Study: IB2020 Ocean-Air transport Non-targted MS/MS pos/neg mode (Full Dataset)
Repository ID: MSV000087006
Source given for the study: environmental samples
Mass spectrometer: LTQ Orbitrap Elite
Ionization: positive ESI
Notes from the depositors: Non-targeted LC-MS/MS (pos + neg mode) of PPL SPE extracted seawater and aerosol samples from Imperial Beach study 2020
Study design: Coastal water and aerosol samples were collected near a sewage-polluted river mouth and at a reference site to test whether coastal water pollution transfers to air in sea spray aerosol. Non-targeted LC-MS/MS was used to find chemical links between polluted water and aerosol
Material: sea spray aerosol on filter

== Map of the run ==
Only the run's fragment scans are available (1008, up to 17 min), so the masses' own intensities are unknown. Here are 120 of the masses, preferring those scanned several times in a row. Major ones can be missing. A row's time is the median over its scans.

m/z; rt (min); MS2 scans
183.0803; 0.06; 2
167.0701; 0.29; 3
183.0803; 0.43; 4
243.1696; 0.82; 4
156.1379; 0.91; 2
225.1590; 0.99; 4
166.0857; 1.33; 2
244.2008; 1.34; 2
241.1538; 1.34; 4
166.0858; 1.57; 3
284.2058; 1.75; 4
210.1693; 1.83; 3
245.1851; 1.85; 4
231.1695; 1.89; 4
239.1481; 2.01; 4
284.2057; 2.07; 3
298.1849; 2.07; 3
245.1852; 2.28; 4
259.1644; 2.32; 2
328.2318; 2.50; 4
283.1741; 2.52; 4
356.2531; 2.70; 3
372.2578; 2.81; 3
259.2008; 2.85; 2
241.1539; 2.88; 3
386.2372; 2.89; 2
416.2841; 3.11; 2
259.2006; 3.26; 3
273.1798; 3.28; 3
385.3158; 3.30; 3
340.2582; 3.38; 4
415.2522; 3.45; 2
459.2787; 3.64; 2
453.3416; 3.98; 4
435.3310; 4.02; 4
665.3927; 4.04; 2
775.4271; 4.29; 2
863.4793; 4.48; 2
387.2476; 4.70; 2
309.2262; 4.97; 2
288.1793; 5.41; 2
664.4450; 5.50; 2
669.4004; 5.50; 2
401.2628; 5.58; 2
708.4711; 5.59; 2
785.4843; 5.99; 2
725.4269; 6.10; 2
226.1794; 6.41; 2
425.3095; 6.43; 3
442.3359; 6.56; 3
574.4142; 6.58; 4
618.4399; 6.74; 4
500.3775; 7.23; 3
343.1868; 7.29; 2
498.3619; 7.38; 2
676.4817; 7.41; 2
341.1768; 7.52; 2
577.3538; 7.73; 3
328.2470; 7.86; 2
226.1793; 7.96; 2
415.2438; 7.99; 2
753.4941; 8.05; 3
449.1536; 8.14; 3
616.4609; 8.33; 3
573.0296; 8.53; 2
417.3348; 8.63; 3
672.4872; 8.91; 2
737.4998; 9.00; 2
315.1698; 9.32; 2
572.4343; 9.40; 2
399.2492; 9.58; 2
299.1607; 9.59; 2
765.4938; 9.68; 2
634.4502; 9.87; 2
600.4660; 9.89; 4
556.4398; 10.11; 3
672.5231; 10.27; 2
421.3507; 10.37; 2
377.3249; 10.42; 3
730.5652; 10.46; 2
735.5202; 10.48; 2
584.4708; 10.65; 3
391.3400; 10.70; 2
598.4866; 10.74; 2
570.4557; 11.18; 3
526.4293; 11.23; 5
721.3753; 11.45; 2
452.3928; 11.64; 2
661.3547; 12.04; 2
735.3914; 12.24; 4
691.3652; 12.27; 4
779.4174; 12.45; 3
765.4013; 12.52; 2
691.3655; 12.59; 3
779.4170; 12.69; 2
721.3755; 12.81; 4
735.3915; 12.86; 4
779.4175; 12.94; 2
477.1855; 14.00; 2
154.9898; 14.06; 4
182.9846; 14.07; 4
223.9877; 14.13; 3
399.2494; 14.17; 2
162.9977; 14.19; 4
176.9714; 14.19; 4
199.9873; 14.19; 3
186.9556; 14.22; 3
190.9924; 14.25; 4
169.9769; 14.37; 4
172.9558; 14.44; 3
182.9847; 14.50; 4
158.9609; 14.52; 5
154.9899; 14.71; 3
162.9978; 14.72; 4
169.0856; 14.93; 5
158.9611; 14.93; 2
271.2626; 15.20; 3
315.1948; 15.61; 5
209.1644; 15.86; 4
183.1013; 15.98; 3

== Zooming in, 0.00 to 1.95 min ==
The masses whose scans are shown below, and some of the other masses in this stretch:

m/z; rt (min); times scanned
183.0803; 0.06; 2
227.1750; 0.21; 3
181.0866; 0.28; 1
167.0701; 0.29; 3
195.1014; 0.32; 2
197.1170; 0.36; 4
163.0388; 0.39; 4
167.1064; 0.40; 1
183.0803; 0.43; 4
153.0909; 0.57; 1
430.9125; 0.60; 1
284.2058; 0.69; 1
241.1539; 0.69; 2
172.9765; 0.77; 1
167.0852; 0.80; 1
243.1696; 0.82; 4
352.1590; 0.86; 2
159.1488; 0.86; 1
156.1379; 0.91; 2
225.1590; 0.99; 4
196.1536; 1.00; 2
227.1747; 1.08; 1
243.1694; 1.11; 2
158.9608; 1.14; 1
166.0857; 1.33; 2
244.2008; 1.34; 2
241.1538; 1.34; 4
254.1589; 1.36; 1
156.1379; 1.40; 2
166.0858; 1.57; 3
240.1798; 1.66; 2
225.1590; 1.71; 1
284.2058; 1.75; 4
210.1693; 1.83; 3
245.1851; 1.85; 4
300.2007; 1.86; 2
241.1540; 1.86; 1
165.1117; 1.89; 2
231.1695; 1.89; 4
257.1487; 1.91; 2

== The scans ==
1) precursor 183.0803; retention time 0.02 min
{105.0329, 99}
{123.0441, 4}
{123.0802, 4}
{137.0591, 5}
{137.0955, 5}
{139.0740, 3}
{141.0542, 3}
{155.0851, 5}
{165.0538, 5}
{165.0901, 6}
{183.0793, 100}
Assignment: Likely Benzophenone, O=C(c1ccccc1)c1ccccc1 (C13H10O, [M+H]+). Likely class: Benzene and substituted derivatives.
Candidates for C13H10O [M+H]+, with the chance of each:
Benzophenone, O=C(c1ccccc1)c1ccccc1: 85%
other: 15%
Peaks:
183.0793: C13H11O+ (precursor)
155.0851: C12H11+ loss of CO
105.0329: C7H5O+ benzoyl

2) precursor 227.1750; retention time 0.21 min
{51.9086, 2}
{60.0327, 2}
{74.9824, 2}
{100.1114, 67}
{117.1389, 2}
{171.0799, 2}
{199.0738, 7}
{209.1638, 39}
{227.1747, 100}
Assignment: Tentatively 1,8-diazacyclotetradecane-2,7-dione, O=C1CCCCC(=O)NCCCCCCN1 (C12H22N2O2, [M+H]+).
Candidates for C12H22N2O2 [M+H]+, with the chance of each:
1,8-diazacyclotetradecane-2,7-dione, O=C1CCCCC(=O)NCCCCCCN1: 63%
other: 37%
Peaks:
227.1747: C12H23N2O2+ (precursor)
209.1638: C12H21N2O+ loss of H2O
100.1114: C6H14N+

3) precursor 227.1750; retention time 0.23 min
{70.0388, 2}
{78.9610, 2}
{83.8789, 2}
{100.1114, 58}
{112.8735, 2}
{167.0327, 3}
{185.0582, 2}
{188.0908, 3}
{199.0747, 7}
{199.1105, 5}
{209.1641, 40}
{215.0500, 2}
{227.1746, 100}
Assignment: Ion C12H23N2O2+, likely [M+H]+ of C12H22N2O2; structure open. A better scan would help confirm this.
Peaks:
227.1746: C12H23N2O2+ (precursor)
209.1641: C12H21N2O+ loss of H2O
100.1114: C6H14N+

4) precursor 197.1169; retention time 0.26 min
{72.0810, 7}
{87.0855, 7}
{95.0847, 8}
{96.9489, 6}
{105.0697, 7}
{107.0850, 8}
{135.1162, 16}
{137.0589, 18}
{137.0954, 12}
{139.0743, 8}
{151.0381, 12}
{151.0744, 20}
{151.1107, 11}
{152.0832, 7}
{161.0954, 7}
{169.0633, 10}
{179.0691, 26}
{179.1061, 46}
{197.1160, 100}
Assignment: Likely Loliolide, CC1(C)CC(O)CC2(C)OC(=O)C=C12 or a close isomer (C11H16O3, [M+H]+). Likely class: Benzofurans.
Candidates for C11H16O3 [M+H]+, with the chance of each:
Loliolide, CC1(C)CC(O)CC2(C)OC(=O)C=C12: 40%
other: 60%
Peaks:
197.1160: C11H17O3+ (precursor)
179.1061: C11H15O2+ loss of H2O
161.0954: C11H13O+ loss of 2 H2O
152.0832: C9H12O2+•
151.1107: C10H15O+ loss of CH2O2
151.0744: C9H11O2+ loss of C2H6O
139.0743: C8H11O2+ loss of C3H6O
137.0954: C9H13O+ loss of C2H4O2
137.0589: C8H9O2+ loss of C3H8O
135.1162: C10H15+ loss of CH2O3
107.0850: C8H11+ loss of C3H6O3
105.0697: C8H9+ loss of C3H8O3
95.0847: C7H11+

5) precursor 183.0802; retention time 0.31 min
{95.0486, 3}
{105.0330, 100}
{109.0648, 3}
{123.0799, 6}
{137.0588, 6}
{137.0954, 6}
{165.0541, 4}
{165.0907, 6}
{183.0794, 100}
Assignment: Likely Benzophenone, O=C(c1ccccc1)c1ccccc1 (C13H10O, [M+H]+). Likely class: Benzene and substituted derivatives.
Candidates for C13H10O [M+H]+, with the chance of each:
Benzophenone, O=C(c1ccccc1)c1ccccc1: 85%
other: 15%
Peaks:
183.0794: C13H11O+ (precursor)
105.0330: C7H5O+ benzoyl

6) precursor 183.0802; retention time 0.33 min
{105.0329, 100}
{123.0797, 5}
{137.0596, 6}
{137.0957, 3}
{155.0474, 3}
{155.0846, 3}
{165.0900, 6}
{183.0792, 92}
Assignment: Likely Benzophenone, O=C(c1ccccc1)c1ccccc1 (C13H10O, [M+H]+). Likely class: Benzene and substituted derivatives.
Candidates for C13H10O [M+H]+, with the chance of each:
Benzophenone, O=C(c1ccccc1)c1ccccc1: 86%
other: 14%
Peaks:
183.0792: C13H11O+ (precursor)
105.0329: C7H5O+ benzoyl

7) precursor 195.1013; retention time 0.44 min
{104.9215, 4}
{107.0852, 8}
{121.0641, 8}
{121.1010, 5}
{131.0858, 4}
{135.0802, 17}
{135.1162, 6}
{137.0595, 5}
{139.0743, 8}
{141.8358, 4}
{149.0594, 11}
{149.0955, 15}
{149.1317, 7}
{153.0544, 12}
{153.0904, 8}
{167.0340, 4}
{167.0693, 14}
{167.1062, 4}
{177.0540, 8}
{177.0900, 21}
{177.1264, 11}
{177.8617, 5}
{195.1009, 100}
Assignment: Ion C11H15O3+, likely [M+H]+ of C11H14O3; structure open.
Peaks:
195.1009: C11H15O3+ (precursor)
177.0900: C11H13O2+ loss of H2O
167.1062: C10H15O2+ loss of CO
167.0693: C9H11O3+ loss of C2H4
153.0904: C9H13O2+ loss of C2H2O
153.0544: C8H9O3+ loss of C3H6
149.0955: C10H13O+ loss of CH2O2
149.0594: C9H9O2+ loss of C2H6O
139.0743: C8H11O2+ loss of C3H4O
137.0595: C8H9O2+ loss of C3H6O
135.0802: C9H11O+ loss of C2H4O2
131.0858: C10H11+ loss of CH2O2 + H2O
121.1010: C9H13+ loss of C2H2O3
121.0641: C8H9O+ loss of C3H6O2
107.0852: C8H11+ loss of C3H4O3

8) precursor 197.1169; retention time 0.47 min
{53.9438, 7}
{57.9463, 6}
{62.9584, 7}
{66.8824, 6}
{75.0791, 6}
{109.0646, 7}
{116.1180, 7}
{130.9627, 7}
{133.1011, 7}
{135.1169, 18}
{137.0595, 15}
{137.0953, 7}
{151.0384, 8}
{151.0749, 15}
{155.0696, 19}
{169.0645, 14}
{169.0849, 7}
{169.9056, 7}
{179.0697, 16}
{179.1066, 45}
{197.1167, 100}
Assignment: Ion formula probably C11H17O3+.
Candidates for C11H16O3 [M+H]+, with the chance of each:
Loliolide, CC1(C)CC(O)CC2(C)OC(=O)C=C12: 15%
other: 85%
Peaks:
197.1167: C11H17O3+ (precursor)
179.1066: C11H15O2+ loss of H2O
169.0849: C9H13O3+ loss of C2H4
155.0696: C8H11O3+ loss of C3H6
151.0749: C9H11O2+ loss of C2H6O
137.0953: C9H13O+ loss of C2H4O2
137.0595: C8H9O2+ loss of C3H8O
135.1169: C10H15+ loss of CH2O3
133.1011: C10H13+ loss of CH2O2 + H2O
109.0646: C7H9O+ loss of C4H8O2
75.0791: C4H11O+

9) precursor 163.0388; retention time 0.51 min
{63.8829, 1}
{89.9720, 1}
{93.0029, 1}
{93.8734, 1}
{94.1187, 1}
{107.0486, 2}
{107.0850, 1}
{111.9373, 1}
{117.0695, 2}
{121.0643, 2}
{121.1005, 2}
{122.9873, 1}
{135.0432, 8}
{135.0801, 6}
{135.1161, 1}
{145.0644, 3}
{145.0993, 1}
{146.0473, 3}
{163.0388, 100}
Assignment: Ion formula probably C9H7O3+. May be an in-source fragment.

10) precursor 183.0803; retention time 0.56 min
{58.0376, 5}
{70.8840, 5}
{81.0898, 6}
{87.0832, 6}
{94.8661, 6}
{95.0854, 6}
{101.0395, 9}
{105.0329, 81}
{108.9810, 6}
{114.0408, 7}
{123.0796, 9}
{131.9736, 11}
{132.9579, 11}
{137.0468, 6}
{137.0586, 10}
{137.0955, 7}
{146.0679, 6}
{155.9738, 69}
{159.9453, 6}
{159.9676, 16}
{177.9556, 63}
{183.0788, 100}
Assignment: Ion formula probably C13H11O+. A better scan would help confirm this.

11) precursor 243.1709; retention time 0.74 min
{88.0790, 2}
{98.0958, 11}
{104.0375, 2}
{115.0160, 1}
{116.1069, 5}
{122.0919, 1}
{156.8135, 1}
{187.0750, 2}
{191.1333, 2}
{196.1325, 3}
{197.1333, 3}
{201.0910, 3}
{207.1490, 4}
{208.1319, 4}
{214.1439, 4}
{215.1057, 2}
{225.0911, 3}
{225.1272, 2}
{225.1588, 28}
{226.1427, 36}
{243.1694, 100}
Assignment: Losses from the precursor: 2 H2O to 207.1490. Small ions: 98.0958 C6H12N+. No confident formula. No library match.

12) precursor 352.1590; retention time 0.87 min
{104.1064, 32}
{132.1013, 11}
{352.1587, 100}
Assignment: Ion formula probably C14H26NO9+.
Peaks:
352.1587: C14H26NO9+ (precursor)
132.1013: C6H14NO2+
104.1064: C5H14NO+

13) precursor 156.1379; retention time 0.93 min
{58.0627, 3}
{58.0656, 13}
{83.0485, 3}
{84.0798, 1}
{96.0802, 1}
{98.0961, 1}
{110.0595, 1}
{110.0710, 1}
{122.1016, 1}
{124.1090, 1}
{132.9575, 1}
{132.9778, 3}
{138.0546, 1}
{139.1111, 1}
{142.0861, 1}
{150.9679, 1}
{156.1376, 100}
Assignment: Likely Triacetonamine, CC1(C)CC(=O)CC(C)(C)N1 (C9H17NO, [M+H]+).
Candidates for C9H17NO [M+H]+, with the chance of each:
Triacetonamine, CC1(C)CC(=O)CC(C)(C)N1: 75%
3-amino-3,5,5-trimethylcyclohexan-1-one, CC1(C)CC(=O)CC(C)(N)C1: 7%
6-amino-2,6-dimethylhept-2-en-4-one, CC(C)=CC(=O)CC(C)(C)N: 4%
other: 14%
Peaks:
156.1376: C9H18NO+ (precursor)
139.1111: C9H15O+ loss of NH3
98.0961: C6H12N+ loss of C3H6O
96.0802: C6H10N+ loss of C3H8O
84.0798: C5H10N+ tetrahydropyridinium (piperidine type)
83.0485: C5H7O+ loss of C4H11N
58.0656: C3H8N+ loss of C6H10O

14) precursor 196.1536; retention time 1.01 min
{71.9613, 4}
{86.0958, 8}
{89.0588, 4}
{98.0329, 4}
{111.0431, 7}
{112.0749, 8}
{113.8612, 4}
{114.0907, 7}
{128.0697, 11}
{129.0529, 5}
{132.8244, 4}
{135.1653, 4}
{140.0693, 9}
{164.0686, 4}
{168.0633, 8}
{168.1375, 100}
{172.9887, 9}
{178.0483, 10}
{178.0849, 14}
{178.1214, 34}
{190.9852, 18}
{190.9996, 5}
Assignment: No confident formula. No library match.

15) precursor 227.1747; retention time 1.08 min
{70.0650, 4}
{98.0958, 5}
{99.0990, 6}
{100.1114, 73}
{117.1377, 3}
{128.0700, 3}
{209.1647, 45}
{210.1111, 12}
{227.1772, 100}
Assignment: Tentatively 1,8-diazacyclotetradecane-2,7-dione, O=C1CCCCC(=O)NCCCCCCN1 (C12H22N2O2, [M+H]+).
Candidates for C12H22N2O2 [M+H]+, with the chance of each:
1,8-diazacyclotetradecane-2,7-dione, O=C1CCCCC(=O)NCCCCCCN1: 62%
other: 38%
Peaks:
209.1647: C12H21N2O+ loss of H2O
100.1114: C6H14N+
98.0958: C6H12N+
70.0650: C4H8N+

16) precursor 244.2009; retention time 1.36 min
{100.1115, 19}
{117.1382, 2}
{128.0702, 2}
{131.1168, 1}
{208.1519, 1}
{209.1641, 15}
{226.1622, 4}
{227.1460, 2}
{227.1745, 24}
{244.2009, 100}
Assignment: Tentatively N'-(6-aminohexyl)hexanediamide, NCCCCCCNC(=O)CCCCC(N)=O (C12H25N3O2, [M+H]+).
Candidates for C12H25N3O2 [M+H]+, with the chance of each:
N'-(6-aminohexyl)hexanediamide, NCCCCCCNC(=O)CCCCC(N)=O: 51%
other: 49%
Peaks:
244.2009: C12H26N3O2+ (precursor)
227.1745: C12H23N2O2+ loss of NH3
209.1641: C12H21N2O+ loss of H2O + NH3
131.1168: C6H15N2O+
128.0702: C6H10NO2+
117.1382: C6H17N2+
100.1115: C6H14N+

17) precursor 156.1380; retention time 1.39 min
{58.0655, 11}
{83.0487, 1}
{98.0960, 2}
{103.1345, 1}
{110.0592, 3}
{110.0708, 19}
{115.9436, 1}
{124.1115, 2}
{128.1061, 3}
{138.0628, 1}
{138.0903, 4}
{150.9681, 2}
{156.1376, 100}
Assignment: Tentatively Triacetonamine, CC1(C)CC(=O)CC(C)(C)N1 (C9H17NO, [M+H]+).

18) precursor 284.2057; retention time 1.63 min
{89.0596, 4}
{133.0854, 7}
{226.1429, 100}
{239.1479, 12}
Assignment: Ion formula C12H30NO6+; adduct and structure open. A better scan would help confirm this.

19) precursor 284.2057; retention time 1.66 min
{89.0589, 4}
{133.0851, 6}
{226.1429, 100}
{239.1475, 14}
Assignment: Ion formula probably C12H30NO6+.

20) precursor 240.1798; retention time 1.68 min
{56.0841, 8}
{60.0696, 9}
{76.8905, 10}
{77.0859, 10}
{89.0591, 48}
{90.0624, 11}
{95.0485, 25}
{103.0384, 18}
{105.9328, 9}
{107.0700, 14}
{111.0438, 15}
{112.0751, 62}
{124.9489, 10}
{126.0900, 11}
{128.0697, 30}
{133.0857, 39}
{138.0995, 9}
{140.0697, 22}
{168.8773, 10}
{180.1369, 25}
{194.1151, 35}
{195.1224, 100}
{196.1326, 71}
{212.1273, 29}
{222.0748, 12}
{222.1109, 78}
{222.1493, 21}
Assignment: Ion formula C10H26NO5+; adduct and structure open. A better scan would help confirm this.

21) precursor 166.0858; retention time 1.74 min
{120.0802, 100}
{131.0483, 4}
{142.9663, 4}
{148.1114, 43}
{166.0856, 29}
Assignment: Likely Phenylalanine, NC(Cc1ccccc1)C(=O)O (C9H11NO2, [M+H]+).
Candidates for C9H11NO2 [M+H]+, with the chance of each:
Phenylalanine, NC(Cc1ccccc1)C(=O)O: 82%
other: 18%
Peaks:
166.0856: C9H12NO2+ (precursor)
131.0483: C9H7O+ loss of H2O + NH3
120.0802: C8H10N+ phenylalanine immonium

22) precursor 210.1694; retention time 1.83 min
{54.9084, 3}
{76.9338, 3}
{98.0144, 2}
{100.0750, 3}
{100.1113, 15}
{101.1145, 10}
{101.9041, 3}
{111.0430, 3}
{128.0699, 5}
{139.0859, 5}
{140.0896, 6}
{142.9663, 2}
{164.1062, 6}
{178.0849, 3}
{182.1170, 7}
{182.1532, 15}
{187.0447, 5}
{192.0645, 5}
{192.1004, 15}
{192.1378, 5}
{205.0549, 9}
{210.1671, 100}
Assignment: Ion formula probably C9H24NO4+. Another ion of the same compound would help confirm this.

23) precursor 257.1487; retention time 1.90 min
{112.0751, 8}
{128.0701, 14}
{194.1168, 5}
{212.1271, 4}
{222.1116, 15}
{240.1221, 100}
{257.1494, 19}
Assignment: Ion formula C12H21N2O4+; adduct and structure open.
Peaks:
257.1494: C12H21N2O4+ (precursor)
240.1221: C12H18NO4+ loss of NH3
222.1116: C12H16NO3+ loss of H2O + NH3
212.1271: C11H18NO3+ loss of CH3NO
194.1168: C11H16NO2+ loss of CH5NO2
128.0701: C6H10NO2+
112.0751: C6H10NO+

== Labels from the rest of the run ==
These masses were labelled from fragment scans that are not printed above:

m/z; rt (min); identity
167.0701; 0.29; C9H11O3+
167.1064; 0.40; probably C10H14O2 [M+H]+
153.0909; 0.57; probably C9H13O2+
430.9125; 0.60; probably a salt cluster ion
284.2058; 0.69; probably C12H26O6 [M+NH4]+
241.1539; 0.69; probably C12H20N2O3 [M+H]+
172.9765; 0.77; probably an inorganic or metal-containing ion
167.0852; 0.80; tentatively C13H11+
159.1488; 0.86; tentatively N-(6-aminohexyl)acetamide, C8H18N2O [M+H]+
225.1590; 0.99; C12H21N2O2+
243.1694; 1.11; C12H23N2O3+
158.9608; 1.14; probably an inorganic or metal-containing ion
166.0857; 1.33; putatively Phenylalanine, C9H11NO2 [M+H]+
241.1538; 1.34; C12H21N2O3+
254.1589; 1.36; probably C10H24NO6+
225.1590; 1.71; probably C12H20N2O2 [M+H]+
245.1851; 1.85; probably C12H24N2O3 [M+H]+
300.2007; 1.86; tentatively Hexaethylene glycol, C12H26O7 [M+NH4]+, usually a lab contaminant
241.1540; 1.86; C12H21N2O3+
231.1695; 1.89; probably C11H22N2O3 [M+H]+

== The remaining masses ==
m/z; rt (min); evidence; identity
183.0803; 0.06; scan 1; likely Benzophenone, C13H10O [M+H]+, usually a lab contaminant
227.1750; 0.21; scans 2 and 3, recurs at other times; tentatively 1,8-diazacyclotetradecane-2,7-dione, C12H22N2O2 [M+H]+, usually a lab contaminant (perhaps background, or a peak's tail)
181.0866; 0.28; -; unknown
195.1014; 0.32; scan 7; probably C11H14O3 [M+H]+
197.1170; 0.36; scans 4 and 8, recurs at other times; likely Loliolide or an isomer, C11H16O3 [M+H]+ (perhaps background, or a peak's tail)
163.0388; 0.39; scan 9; tentatively C9H7O3+
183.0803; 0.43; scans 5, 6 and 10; likely Benzophenone, C13H10O [M+H]+, usually a lab contaminant
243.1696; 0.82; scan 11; unknown
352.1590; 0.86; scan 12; tentatively C14H26NO9+
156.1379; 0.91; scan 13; likely Triacetonamine, C9H17NO [M+H]+, usually a lab contaminant
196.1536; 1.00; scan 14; unknown
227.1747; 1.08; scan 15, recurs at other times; tentatively 1,8-diazacyclotetradecane-2,7-dione, C12H22N2O2 [M+H]+, usually a lab contaminant (perhaps background, or a peak's tail)
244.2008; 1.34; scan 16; tentatively N'-(6-aminohexyl)hexanediamide, C12H25N3O2 [M+H]+, usually a lab contaminant
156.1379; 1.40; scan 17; tentatively Triacetonamine, C9H17NO [M+H]+, usually a lab contaminant
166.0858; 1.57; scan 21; likely Phenylalanine, C9H11NO2 [M+H]+
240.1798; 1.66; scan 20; probably C10H26NO5+, in a PEG-type series, so probably a contaminant
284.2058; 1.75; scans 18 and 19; probably C12H30NO6+, in a PEG-type series, so probably a contaminant
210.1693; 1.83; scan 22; tentatively C9H24NO4+
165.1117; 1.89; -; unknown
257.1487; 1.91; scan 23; C12H21N2O4+